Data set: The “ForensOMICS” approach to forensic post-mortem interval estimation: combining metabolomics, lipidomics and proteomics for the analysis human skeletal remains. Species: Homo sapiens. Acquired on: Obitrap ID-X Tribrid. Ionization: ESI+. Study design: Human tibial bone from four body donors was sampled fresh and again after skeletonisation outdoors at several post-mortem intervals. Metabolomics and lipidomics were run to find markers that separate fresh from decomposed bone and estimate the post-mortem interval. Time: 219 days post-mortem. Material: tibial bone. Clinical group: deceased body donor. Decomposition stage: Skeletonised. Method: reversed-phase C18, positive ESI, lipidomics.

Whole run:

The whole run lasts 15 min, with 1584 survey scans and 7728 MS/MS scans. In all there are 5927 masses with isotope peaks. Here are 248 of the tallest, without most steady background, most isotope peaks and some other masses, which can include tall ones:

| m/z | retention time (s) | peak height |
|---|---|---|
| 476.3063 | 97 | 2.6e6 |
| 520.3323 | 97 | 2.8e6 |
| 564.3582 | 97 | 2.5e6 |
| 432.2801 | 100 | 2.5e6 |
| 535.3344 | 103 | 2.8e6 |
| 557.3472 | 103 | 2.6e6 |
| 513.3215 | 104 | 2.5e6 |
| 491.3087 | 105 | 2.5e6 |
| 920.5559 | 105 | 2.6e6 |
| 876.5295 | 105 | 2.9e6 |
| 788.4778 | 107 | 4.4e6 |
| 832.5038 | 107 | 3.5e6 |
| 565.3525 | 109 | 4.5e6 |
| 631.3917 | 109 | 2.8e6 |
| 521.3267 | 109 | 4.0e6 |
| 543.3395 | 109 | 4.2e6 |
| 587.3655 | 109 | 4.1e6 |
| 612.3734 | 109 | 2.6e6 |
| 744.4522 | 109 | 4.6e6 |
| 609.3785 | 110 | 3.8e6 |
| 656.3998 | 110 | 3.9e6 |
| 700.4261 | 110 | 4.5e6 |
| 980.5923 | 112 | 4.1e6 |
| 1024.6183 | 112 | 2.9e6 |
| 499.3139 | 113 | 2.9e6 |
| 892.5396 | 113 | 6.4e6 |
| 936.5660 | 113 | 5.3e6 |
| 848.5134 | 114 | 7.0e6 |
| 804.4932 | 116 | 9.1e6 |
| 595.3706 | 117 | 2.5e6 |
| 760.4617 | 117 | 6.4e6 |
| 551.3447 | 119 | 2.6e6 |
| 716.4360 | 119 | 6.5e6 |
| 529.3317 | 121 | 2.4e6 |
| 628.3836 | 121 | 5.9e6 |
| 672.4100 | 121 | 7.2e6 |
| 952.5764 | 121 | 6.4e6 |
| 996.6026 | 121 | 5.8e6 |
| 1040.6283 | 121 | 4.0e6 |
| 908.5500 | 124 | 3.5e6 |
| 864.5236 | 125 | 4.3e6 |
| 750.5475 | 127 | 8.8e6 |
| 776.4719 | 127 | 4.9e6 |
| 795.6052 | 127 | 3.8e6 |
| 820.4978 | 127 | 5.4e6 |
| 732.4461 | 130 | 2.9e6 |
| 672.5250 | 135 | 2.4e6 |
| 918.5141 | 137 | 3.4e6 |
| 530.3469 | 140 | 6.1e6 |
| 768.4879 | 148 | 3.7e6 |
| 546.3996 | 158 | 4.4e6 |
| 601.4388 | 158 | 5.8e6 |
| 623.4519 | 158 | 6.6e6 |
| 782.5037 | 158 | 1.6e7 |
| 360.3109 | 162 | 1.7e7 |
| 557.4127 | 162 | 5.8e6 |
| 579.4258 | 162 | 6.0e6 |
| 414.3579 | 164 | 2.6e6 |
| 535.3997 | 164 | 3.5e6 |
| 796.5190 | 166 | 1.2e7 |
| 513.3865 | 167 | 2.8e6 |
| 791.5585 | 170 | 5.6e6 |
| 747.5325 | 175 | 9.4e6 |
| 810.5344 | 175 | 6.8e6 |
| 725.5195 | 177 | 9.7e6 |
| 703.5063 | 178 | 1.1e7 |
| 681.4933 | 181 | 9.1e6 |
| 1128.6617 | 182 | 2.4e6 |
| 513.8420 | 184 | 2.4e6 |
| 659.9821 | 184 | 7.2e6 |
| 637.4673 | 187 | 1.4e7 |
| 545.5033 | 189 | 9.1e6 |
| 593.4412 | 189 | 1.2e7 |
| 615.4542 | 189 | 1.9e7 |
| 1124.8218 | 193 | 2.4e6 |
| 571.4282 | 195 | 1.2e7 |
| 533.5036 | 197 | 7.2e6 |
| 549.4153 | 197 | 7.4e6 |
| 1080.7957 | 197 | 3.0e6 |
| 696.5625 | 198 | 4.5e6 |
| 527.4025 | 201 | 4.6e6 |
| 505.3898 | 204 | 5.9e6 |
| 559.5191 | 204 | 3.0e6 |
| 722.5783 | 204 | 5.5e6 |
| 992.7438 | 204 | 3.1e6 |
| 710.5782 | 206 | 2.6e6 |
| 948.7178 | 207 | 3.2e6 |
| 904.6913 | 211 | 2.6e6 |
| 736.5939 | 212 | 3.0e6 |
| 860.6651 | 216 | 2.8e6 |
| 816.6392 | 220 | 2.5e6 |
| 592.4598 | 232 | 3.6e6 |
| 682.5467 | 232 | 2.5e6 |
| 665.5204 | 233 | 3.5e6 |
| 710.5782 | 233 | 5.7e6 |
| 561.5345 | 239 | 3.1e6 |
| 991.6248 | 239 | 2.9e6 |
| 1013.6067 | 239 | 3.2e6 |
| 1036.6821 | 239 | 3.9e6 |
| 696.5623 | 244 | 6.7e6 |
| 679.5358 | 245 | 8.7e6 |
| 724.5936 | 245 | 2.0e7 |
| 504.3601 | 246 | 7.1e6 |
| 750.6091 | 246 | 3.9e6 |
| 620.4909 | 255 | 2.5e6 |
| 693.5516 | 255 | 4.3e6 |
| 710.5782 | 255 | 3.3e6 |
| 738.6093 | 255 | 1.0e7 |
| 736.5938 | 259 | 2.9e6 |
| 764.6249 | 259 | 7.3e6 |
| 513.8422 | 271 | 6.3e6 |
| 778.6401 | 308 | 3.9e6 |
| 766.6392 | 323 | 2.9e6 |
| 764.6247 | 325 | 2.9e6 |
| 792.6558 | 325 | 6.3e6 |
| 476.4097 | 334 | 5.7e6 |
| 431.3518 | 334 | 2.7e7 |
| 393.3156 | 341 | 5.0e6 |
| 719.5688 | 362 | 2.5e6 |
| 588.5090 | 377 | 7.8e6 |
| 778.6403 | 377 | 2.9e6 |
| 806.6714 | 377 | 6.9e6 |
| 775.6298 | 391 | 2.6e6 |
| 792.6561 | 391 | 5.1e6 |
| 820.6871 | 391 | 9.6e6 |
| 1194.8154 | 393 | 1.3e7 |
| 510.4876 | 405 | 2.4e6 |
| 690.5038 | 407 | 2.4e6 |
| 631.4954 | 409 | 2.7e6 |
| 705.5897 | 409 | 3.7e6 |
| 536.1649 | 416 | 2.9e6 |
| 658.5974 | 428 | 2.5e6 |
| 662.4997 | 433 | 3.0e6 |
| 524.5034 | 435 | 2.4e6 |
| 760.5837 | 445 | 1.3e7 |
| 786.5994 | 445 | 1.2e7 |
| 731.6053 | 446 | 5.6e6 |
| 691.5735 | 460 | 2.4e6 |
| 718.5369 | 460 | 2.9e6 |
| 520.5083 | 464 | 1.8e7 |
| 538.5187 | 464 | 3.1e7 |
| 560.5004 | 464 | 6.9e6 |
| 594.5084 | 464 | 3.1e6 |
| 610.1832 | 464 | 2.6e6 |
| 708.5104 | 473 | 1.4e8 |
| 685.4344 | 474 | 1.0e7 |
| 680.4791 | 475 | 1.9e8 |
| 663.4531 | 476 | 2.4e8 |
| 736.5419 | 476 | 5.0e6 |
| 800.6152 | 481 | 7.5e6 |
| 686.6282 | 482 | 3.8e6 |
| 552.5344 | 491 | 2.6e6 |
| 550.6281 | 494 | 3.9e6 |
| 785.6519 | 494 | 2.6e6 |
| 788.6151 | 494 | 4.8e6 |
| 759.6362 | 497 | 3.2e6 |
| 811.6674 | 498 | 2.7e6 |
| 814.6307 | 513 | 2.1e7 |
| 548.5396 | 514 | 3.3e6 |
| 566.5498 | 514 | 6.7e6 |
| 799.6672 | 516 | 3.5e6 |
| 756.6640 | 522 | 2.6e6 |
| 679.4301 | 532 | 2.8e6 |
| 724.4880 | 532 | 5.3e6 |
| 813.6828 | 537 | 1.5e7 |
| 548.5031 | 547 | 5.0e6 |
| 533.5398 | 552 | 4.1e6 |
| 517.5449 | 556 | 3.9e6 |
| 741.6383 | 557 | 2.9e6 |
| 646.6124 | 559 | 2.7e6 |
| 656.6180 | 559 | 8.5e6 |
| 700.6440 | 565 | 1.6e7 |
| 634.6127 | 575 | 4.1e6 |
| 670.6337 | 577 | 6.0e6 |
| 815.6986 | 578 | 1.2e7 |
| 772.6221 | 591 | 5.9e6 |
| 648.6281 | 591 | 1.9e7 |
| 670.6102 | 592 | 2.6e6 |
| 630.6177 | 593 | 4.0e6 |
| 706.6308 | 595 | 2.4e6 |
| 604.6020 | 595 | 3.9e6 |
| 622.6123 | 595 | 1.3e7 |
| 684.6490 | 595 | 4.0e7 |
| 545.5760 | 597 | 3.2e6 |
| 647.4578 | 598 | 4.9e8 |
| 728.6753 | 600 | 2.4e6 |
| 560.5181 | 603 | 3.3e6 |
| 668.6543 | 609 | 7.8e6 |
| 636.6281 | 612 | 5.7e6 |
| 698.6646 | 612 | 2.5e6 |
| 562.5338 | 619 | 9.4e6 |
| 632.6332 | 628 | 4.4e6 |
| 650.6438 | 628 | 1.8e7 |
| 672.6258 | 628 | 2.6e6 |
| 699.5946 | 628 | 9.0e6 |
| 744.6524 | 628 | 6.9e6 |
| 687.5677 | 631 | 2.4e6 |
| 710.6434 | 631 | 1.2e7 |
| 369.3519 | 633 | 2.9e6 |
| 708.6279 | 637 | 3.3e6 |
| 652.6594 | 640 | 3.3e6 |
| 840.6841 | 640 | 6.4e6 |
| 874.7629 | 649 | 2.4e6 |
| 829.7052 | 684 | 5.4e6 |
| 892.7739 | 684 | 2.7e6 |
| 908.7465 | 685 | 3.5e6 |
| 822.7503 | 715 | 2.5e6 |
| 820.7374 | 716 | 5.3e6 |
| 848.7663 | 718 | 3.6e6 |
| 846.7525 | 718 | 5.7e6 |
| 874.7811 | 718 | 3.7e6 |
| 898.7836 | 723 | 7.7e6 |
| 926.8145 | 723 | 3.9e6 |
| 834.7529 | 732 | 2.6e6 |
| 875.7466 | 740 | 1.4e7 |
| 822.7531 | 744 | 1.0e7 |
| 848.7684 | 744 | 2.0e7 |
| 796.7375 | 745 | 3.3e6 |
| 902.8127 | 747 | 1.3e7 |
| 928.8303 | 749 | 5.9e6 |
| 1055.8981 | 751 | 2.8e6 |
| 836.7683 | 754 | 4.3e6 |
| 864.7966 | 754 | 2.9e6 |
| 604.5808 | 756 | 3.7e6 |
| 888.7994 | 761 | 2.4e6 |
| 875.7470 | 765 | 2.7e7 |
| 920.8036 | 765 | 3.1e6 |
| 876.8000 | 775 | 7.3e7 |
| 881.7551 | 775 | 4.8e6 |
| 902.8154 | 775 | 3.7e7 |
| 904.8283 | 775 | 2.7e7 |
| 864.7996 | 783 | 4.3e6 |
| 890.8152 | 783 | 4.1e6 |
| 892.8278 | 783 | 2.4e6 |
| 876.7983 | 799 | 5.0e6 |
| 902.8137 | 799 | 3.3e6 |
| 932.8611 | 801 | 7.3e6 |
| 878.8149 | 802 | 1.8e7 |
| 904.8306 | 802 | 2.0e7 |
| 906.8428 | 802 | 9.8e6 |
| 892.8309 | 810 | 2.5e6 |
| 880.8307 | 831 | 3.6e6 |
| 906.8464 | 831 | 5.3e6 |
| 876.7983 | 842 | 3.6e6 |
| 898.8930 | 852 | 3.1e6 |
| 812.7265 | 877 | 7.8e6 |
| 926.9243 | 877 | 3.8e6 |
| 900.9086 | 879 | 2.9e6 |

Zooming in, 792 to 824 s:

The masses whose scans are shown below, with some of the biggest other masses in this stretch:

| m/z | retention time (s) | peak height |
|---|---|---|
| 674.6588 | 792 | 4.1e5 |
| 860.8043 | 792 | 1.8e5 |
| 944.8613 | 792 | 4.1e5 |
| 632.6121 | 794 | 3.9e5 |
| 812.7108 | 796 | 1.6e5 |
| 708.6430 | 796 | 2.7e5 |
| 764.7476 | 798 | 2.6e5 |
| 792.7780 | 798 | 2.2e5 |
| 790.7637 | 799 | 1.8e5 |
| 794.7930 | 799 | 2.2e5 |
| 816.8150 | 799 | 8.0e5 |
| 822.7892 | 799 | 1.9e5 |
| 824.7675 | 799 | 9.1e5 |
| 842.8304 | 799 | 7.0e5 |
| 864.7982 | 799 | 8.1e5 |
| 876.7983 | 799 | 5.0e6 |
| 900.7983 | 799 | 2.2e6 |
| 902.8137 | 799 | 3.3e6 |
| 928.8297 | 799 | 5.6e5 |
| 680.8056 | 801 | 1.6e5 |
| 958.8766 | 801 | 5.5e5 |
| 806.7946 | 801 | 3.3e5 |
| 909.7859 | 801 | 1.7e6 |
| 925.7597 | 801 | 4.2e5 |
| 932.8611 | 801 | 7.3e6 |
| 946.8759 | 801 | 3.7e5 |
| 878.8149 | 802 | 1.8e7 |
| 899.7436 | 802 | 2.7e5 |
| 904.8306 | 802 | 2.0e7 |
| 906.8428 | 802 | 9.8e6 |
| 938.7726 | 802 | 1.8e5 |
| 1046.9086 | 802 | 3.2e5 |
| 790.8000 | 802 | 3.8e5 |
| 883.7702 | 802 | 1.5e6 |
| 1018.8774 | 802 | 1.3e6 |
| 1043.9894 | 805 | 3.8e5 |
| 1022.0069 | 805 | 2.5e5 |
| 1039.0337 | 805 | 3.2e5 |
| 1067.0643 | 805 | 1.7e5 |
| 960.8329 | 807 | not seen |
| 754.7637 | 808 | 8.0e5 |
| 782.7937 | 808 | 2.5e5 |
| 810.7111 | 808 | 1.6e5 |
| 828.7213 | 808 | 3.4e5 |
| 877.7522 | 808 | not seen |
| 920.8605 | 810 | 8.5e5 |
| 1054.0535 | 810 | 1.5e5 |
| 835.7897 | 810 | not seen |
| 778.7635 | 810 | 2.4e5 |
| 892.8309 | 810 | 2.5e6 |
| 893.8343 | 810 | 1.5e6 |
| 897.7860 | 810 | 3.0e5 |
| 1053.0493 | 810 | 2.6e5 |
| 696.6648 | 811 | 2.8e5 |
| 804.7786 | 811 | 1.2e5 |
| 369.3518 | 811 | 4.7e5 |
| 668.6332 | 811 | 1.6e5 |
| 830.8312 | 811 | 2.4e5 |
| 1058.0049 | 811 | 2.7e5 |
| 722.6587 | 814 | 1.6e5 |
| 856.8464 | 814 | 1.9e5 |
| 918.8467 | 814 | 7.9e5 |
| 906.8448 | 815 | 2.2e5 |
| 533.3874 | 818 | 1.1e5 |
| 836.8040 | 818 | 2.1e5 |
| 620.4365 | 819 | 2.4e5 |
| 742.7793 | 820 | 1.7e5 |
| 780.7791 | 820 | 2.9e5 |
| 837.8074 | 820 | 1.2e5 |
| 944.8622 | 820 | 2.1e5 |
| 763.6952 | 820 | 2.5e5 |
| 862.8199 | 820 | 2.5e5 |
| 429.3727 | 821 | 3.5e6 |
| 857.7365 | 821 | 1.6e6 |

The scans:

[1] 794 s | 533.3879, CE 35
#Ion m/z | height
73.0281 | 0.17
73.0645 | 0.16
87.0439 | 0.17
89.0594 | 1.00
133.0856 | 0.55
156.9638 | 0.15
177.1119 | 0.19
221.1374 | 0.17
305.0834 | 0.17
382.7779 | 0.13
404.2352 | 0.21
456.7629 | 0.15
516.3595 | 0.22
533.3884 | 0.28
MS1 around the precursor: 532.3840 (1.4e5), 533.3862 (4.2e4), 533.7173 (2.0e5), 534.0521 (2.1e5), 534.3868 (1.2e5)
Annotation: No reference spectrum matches. No confident formula. Low-mass fragments fit 89.0594 C4H9O2+, 87.0439 C4H7O2+, 73.0645 C4H9O+, 73.0281 C3H5O2+. Often a marker: 89.0594 (polyethylene glycol unit); isomers are possible. The spectrum may be mixed.

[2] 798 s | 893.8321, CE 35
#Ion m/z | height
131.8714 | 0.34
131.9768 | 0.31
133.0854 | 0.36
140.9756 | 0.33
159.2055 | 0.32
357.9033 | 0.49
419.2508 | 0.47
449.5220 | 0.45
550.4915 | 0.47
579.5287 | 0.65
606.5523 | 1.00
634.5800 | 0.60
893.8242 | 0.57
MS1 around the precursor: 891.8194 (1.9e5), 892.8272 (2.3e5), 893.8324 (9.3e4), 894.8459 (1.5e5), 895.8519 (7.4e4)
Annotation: The ion is C56H110NO6+. The selected precursor is its M+1 isotope peak.

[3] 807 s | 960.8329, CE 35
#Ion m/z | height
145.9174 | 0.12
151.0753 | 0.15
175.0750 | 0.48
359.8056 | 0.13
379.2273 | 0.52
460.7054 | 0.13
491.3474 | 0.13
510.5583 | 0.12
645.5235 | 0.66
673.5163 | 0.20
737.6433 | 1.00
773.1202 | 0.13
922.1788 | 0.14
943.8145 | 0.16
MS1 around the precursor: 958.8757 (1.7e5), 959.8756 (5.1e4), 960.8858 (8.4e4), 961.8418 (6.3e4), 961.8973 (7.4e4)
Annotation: Ion formula probably C61H111NNaO5+. Another ion of the same compound would help confirm this.

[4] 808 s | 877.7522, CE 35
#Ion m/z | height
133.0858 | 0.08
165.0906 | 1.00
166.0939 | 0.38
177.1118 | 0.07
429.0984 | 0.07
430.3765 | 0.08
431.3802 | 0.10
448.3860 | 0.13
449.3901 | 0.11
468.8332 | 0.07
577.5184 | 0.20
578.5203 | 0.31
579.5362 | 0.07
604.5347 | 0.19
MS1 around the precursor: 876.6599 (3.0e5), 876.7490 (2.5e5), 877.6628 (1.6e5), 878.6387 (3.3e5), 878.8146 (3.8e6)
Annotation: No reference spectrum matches. No confident formula.

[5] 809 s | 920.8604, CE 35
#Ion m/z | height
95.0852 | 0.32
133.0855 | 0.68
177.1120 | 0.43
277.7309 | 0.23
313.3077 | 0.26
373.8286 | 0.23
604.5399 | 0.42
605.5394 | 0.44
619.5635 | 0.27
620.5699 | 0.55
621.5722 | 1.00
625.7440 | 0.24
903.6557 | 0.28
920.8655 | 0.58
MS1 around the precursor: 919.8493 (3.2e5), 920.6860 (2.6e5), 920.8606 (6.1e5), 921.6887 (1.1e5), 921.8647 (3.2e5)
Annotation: Peaks explained: 619.5635 C40H75O4+, 95.0852 C7H11+. Ion formula probably C58H114NO6+.

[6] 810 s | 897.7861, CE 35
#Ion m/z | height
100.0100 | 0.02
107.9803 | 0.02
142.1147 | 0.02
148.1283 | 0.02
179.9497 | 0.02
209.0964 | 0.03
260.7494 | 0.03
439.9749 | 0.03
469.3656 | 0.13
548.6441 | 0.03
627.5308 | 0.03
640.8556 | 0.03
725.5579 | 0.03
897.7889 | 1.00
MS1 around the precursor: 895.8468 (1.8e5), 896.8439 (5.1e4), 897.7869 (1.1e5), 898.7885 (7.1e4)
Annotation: The ion is C56H106NaO6+. Another ion of the same compound would help confirm this.

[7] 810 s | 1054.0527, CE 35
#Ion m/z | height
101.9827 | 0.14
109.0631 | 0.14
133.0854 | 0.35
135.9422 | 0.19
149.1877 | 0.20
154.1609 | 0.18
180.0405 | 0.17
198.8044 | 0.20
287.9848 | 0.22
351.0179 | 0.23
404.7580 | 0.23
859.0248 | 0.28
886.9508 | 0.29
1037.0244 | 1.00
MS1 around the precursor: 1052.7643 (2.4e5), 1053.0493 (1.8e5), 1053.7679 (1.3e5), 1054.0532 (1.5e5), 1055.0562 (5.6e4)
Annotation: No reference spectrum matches. No confident formula. Precursor loses NH3 to 1037.0244.

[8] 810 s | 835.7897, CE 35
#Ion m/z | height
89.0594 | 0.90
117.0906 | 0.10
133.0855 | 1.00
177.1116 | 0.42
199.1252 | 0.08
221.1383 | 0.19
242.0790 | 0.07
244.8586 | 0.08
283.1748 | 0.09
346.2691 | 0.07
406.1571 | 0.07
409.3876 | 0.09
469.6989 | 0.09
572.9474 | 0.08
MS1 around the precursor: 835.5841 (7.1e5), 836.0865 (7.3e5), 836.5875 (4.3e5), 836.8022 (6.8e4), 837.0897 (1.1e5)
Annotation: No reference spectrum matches. No confident formula. Low-mass fragments fit 117.0906 C6H13O2+, 89.0594 C4H9O2+. Often a marker: 89.0594 (polyethylene glycol unit); isomers are possible.

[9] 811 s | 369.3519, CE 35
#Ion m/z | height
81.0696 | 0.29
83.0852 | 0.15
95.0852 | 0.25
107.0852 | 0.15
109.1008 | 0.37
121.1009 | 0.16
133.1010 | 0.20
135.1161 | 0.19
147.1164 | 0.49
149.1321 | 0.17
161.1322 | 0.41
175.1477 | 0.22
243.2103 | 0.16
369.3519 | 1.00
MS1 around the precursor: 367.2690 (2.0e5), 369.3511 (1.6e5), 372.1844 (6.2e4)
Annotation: The ion is C27H45+. Estimated probability 1.00. Class: Steroids and steroid derivatives.

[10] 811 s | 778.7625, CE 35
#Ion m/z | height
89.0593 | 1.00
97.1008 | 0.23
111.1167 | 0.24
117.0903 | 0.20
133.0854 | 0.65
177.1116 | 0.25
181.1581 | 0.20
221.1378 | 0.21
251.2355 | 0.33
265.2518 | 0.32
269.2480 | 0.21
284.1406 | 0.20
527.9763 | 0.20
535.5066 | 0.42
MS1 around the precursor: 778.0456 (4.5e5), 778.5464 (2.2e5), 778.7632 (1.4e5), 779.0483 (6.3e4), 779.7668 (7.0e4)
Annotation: Ion formula probably C50H100NO4+. Estimated probability 0.55. The spectrum may be mixed.

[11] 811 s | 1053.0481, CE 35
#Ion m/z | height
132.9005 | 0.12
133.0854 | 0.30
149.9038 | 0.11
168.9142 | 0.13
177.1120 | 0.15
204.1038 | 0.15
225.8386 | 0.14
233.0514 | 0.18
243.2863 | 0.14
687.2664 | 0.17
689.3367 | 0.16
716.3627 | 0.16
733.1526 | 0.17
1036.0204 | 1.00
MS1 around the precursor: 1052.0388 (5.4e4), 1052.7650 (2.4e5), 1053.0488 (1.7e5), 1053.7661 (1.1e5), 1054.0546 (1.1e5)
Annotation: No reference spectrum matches. No confident formula. Precursor loses NH3 to 1036.0204. The spectrum may be mixed.

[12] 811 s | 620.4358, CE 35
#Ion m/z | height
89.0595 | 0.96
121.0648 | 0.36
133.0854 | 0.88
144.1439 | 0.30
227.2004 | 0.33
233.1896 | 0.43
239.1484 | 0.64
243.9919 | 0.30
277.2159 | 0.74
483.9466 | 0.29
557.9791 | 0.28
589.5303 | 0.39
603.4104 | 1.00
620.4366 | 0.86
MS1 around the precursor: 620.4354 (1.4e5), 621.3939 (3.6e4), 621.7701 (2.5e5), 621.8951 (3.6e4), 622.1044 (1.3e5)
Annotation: Assigned product ions: 603.4104 C32H59O10+, 277.2159 C18H29O2+, 239.1484 C10H23O6+, 89.0595 C4H9O2+. Ion C32H62NO10+, likely [M+NH4]+ of C32H58O10; structure open. Estimated probability 0.93.
Structure candidates for C32H58O10 [M+NH4]+, most likely first: Igepal CA, CC(C)(C)CC(C)(C)c1ccc(OCCOCCOCCOCCOCCOCCOCCOCCOCCO)cc1 0.29; CCCCCCCCc1ccc(OCCOCCOCCOCCOCCOCCOCCOCCOCCO)cc1 0.17; CCCCCCCCc1ccccc1OCCOCCOCCOCCOCCOCCOCCOCCOCCO 0.03; something else 0.51

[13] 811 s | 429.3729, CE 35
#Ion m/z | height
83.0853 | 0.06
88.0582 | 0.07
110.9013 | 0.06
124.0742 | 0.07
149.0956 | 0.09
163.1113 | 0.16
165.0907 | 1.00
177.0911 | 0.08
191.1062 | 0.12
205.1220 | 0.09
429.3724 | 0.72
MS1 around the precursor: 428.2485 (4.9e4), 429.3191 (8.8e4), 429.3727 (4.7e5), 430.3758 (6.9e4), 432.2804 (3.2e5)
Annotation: Fragment formulas: 205.1220 C13H17O2+, 191.1062 C12H15O2+, 165.0907 C10H13O2+, 163.1113 C11H15O+. The ion is C29H49O2+. Estimated probability 0.98. Class: Prenol lipids.
Structure candidates for C29H48O2 [M+H]+, most likely first: Cc1c(C)c2c(c(C)c1O)CCC(C)(C=CCC(C)CCCC(C)CCCC(C)C)O2 0.26; something else 0.74

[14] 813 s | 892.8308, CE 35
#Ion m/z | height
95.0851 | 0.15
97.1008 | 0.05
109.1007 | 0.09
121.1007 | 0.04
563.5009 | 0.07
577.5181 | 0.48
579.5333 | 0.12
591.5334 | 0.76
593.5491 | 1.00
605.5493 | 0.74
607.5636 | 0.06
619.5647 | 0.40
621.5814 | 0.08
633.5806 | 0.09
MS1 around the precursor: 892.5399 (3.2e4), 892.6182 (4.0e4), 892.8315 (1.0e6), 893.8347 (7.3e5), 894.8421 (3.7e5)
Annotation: Assigned product ions: 605.5493 C39H73O4+, 593.5491 C38H73O4+, 591.5334 C38H71O4+. Lipid: TG 53:1 (C56H106O6, [M+NH4]+). Sum composition; the individual chains are not resolved.

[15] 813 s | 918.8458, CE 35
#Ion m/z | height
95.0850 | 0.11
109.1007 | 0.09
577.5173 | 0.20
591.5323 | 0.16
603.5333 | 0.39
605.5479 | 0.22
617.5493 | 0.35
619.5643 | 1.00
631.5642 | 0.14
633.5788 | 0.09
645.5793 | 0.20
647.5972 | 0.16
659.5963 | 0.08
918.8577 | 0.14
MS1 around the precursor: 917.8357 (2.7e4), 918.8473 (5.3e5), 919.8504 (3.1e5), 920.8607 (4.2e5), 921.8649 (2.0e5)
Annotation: Fragments: 619.5643 C40H75O4+, 617.5493 C40H73O4+, 603.5333 C39H71O4+. Level 3: TG 55:2 | C58H108O6 | [M+NH4]+.

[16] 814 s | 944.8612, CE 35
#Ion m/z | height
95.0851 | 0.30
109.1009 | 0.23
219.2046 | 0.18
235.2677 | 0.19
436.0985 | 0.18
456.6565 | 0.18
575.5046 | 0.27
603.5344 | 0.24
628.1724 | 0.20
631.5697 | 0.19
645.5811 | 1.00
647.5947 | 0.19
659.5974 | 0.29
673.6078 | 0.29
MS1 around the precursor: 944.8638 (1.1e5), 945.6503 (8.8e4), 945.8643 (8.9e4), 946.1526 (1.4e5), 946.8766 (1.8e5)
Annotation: Peaks explained: 659.5974 C43H79O4+, 645.5811 C42H77O4+, 95.0851 C7H11+. [M+NH4]+ of TG 57:3, C60H110O6 (rule-based lipid annotation). Only the total of carbons and double bonds is known.

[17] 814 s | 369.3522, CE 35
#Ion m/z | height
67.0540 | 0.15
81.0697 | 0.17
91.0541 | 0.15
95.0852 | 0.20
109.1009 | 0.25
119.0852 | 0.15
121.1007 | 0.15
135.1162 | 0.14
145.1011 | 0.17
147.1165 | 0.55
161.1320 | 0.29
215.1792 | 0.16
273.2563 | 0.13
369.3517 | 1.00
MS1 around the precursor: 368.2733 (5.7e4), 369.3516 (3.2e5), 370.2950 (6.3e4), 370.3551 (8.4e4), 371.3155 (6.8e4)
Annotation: Fragments: 161.1320 C12H17+, 147.1165 C11H15+. The ion is C27H45+. Estimated probability 1.00.

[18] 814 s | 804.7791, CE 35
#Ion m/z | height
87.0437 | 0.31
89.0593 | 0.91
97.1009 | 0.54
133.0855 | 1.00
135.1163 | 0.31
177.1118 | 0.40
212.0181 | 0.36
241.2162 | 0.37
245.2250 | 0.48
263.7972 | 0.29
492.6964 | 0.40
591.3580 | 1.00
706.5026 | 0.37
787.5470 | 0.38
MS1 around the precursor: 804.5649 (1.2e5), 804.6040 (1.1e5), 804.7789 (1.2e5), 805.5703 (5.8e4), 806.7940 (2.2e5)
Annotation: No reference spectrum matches. No confident formula. Low-mass fragments fit 135.1163 C10H15+, 97.1009 C7H13+, 89.0593 C4H9O2+, 87.0437 C4H7O2+. Often a marker: 89.0593 (polyethylene glycol unit); isomers are possible. The spectrum may be mixed.

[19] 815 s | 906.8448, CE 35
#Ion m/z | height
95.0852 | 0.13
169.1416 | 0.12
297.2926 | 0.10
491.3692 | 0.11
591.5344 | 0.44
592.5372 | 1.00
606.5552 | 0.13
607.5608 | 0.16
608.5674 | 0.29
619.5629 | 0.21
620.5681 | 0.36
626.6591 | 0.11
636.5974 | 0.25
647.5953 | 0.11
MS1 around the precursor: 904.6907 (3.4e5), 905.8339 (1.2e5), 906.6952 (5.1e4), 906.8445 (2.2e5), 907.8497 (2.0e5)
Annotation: Assigned product ions: 619.5629 C40H75O4+, 591.5344 C38H71O4+. triacylglycerol; TG 54:1; C57H108O6; [M+NH4]+. Only the total of carbons and double bonds is known.

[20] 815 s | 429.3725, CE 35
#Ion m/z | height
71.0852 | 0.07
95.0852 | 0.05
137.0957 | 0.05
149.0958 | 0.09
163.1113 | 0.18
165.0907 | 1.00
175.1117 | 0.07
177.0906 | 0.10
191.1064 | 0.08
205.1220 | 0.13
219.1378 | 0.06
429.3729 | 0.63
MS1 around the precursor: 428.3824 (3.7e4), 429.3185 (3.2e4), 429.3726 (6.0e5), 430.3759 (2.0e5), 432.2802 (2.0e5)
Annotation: Peaks explained: 205.1220 C13H17O2+, 177.0906 C11H13O2+, 165.0907 C10H13O2+, 163.1113 C11H15O+. The ion is C29H49O2+. Estimated probability 0.98. Class: Prenol lipids.

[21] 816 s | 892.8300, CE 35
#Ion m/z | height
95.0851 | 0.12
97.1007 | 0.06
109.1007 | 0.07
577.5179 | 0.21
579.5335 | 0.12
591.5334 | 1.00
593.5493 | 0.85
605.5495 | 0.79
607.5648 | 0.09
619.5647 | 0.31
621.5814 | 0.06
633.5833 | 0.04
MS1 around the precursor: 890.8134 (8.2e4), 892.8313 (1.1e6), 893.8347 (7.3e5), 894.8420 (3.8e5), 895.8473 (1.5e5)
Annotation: Assigned product ions: 605.5495 C39H73O4+, 593.5493 C38H73O4+, 591.5334 C38H71O4+. Level 3: TG 53:1 | C56H106O6 | [M+NH4]+.

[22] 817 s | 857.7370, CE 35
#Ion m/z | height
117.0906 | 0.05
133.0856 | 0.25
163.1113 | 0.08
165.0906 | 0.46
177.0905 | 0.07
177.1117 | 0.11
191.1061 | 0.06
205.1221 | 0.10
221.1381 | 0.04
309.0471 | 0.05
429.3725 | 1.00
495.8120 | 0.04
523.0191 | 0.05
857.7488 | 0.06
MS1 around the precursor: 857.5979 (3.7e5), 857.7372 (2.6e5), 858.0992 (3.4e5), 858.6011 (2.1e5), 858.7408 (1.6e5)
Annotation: The ion is C58H97O4+. Estimated probability 0.96. Class: Prenol lipids. Another ion of the same compound would help confirm this.

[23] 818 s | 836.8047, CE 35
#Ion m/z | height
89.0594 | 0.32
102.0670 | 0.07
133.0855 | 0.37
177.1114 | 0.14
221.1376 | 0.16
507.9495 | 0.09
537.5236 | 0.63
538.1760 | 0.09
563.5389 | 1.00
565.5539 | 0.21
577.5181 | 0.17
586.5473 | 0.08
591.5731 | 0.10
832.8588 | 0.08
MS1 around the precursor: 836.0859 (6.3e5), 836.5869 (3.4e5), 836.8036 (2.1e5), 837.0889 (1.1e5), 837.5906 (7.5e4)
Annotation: Assigned ions: 563.5389 C37H71O3+, 537.5236 C35H69O3+. Ion C53H106NO5+, likely [M+NH4]+ of C53H102O5; structure open. Estimated probability 0.96. Class: Glycerolipids.

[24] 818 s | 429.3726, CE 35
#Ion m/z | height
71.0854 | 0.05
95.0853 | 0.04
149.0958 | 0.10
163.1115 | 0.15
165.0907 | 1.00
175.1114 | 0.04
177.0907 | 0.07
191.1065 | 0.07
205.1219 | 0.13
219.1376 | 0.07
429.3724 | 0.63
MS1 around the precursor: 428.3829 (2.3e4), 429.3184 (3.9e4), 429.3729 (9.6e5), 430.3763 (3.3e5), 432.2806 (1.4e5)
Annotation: Fragments: 205.1219 C13H17O2+, 165.0907 C10H13O2+, 163.1115 C11H15O+, 149.0958 C10H13O+. The ion is C29H49O2+. Estimated probability 0.99. Class: Prenol lipids. Possibly formed in the source.

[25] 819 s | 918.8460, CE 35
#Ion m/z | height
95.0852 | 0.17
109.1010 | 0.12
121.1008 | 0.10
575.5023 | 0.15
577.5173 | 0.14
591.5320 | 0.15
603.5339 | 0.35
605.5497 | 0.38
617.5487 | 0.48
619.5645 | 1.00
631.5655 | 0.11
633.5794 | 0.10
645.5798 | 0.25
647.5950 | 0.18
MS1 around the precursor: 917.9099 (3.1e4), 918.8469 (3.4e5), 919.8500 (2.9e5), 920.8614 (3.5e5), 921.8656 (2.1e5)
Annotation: Assigned ions: 647.5950 C42H79O4+, 645.5798 C42H77O4+, 619.5645 C40H75O4+, 617.5487 C40H73O4+, 605.5497 C39H73O4+, 603.5339 C39H71O4+. Level 3: TG 55:2 | C58H108O6 | [M+NH4]+. Only the total of carbons and double bonds is known.

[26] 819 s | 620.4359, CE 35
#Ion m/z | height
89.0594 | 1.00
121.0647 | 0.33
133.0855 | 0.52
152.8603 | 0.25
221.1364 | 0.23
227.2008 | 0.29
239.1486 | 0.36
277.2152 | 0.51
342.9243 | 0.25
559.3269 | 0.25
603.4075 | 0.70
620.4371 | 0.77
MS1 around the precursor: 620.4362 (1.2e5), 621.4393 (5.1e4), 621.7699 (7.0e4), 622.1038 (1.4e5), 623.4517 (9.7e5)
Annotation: Fragments: 603.4075 C32H59O10+, 277.2152 C18H29O2+, 239.1486 C10H23O6+, 89.0594 C4H9O2+. Ion C32H62NO10+, likely [M+NH4]+ of C32H58O10; structure open. Estimated probability 0.93.
Structure candidates for C32H58O10 [M+NH4]+, most likely first: Igepal CA, CC(C)(C)CC(C)(C)c1ccc(OCCOCCOCCOCCOCCOCCOCCOCCOCCO)cc1 0.29; CCCCCCCCc1ccc(OCCOCCOCCOCCOCCOCCOCCOCCOCCO)cc1 0.17; CCCCCCCCc1ccccc1OCCOCCOCCOCCOCCOCCOCCOCCOCCO 0.03; something else 0.51

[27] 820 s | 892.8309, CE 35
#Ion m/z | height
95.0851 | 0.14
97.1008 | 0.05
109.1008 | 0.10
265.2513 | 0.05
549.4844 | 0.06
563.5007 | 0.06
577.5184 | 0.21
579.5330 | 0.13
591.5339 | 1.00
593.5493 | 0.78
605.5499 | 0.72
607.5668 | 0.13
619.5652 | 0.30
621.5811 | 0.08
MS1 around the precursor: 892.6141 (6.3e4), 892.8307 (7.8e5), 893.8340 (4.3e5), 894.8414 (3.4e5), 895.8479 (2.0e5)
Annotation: Assigned ions: 619.5652 C40H75O4+, 605.5499 C39H73O4+, 593.5493 C38H73O4+, 591.5339 C38H71O4+, 577.5184 C37H69O4+, 95.0851 C7H11+. triacylglycerol; TG 53:1; C56H106O6; [M+NH4]+. Sum composition; the individual chains are not resolved.

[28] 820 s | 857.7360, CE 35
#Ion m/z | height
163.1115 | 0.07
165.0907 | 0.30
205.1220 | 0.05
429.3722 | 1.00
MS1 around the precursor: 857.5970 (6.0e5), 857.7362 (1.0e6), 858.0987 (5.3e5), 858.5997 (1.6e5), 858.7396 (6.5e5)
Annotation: The ion is C58H97O4+. Estimated probability 0.96. Class: Prenol lipids. Another ion of the same compound would help confirm this.

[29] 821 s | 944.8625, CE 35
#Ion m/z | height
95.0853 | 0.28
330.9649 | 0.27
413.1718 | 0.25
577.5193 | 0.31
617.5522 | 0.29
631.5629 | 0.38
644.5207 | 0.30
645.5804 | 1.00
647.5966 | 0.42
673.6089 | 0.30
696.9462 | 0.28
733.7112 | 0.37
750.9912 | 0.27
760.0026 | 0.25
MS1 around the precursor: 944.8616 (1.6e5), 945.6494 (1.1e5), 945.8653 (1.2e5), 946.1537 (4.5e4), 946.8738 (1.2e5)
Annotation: Fragment formulas: 673.6089 C44H81O4+, 647.5966 C42H79O4+, 645.5804 C42H77O4+, 631.5629 C41H75O4+, 577.5193 C37H69O4+, 95.0853 C7H11+. The ion is C60H114NO6+. Estimated probability 1.00.

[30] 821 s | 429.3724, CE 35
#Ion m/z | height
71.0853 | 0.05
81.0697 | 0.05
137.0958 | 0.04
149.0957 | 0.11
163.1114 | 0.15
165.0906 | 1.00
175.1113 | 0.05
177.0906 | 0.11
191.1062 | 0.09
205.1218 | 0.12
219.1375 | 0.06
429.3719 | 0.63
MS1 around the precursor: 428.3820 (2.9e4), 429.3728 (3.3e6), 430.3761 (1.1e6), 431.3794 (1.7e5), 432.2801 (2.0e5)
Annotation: The ion is C29H49O2+. Possibly formed in the source. Estimated probability 0.98.

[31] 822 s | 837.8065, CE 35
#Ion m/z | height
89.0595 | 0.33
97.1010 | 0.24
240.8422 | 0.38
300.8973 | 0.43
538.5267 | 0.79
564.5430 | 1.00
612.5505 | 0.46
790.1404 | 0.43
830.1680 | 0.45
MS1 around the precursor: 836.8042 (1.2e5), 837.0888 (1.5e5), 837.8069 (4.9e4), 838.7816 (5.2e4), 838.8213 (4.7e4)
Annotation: Ion formula probably C53H106NO5+. The selected precursor is its M+1 isotope peak.

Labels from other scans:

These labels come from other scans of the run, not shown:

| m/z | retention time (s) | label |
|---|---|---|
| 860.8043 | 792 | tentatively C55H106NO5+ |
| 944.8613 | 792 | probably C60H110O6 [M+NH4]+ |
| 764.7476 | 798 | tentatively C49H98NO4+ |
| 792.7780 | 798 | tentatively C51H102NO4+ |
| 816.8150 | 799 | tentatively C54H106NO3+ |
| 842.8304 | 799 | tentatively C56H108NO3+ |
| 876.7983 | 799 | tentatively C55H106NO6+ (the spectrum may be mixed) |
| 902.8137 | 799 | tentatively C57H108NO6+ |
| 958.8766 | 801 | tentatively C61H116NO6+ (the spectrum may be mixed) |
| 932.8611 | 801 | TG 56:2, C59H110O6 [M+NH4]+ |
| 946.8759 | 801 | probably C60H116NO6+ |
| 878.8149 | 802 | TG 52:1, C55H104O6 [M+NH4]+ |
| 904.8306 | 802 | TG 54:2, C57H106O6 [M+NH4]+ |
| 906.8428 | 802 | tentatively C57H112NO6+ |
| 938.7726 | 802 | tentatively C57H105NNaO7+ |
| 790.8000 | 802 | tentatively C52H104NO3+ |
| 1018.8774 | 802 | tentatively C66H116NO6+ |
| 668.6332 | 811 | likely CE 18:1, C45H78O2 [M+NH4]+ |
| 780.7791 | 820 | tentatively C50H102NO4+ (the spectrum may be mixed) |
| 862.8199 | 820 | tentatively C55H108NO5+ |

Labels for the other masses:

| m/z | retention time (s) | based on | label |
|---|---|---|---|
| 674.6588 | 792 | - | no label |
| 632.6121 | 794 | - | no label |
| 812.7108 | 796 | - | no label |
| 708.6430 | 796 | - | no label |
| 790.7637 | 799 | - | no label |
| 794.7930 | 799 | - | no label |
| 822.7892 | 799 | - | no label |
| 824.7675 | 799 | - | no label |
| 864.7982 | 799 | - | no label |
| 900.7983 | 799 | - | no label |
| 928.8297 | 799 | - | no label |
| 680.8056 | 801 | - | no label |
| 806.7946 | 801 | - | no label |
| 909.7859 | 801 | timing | probably [M+Na]+ of the molecule that gives 904.8306 (TG 54:2) |
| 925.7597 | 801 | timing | probably [M+K]+ of the molecule that gives 904.8306 (TG 54:2) |
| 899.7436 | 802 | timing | probably [M+K]+ of the molecule that gives 878.8149 (TG 52:1) |
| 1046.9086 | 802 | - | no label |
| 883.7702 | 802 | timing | probably [M+Na]+ of the molecule that gives 878.8149 (TG 52:1) |
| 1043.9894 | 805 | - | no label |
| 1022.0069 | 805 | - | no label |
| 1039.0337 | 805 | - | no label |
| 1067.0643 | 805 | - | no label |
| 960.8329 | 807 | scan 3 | tentatively C61H111NNaO5+ (not in the survey scan, so doubtful) |
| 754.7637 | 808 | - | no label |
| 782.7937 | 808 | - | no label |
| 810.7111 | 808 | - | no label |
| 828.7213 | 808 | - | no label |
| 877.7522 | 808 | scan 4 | no label |
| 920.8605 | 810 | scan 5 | tentatively C58H114NO6+ |
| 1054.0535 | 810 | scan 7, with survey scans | probably an isotope peak of 1053.0493 |
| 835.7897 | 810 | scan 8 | no label |
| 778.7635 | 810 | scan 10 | tentatively C50H100NO4+ (the spectrum may be mixed) |
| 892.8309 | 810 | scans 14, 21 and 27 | TG 53:1, C56H106O6 [M+NH4]+ |
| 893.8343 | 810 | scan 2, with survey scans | probably an isotope peak of 892.8309 |
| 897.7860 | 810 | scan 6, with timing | probably [M+Na]+ of the molecule that gives 892.8309 (TG 53:1) |
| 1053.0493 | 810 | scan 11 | no label |
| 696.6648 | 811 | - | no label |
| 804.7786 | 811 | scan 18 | no label |
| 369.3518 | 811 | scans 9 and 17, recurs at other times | C27H45+ (perhaps background, or a peak's tail) |
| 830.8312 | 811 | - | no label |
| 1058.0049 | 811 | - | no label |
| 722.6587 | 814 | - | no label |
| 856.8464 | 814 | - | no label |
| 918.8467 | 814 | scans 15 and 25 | TG 55:2, C58H108O6 [M+NH4]+ |
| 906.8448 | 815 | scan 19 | TG 54:1, C57H108O6 [M+NH4]+ |
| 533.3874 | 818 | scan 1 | no label |
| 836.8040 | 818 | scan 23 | probably C53H102O5 [M+NH4]+ |
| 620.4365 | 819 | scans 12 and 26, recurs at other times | probably C32H58O10 [M+NH4]+ (perhaps background, or a peak's tail) |
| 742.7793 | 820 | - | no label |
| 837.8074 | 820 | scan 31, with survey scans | probably an isotope peak of 836.8040 |
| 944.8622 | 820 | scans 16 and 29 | TG 57:3, C60H110O6 [M+NH4]+ |
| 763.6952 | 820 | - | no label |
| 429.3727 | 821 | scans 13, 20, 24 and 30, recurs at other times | C29H49O2+ (perhaps background, or a peak's tail) |
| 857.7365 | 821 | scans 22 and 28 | probably C58H97O4+ |

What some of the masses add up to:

- At 802 s, 3 masses probably come from one molecule, TG 54:2 (C57H106O6): 904.8306 [M+NH4]+, 909.7859 [M+Na]+ and 925.7597 [M+K]+.
- At 802 s, 3 masses probably come from one molecule, TG 52:1 (C55H104O6): 878.8149 [M+NH4]+, 883.7702 [M+Na]+ and 899.7436 [M+K]+.
- At 810 s, 2 masses probably come from one molecule, TG 53:1 (C56H106O6): 892.8309 [M+NH4]+ and 897.7860 [M+Na]+.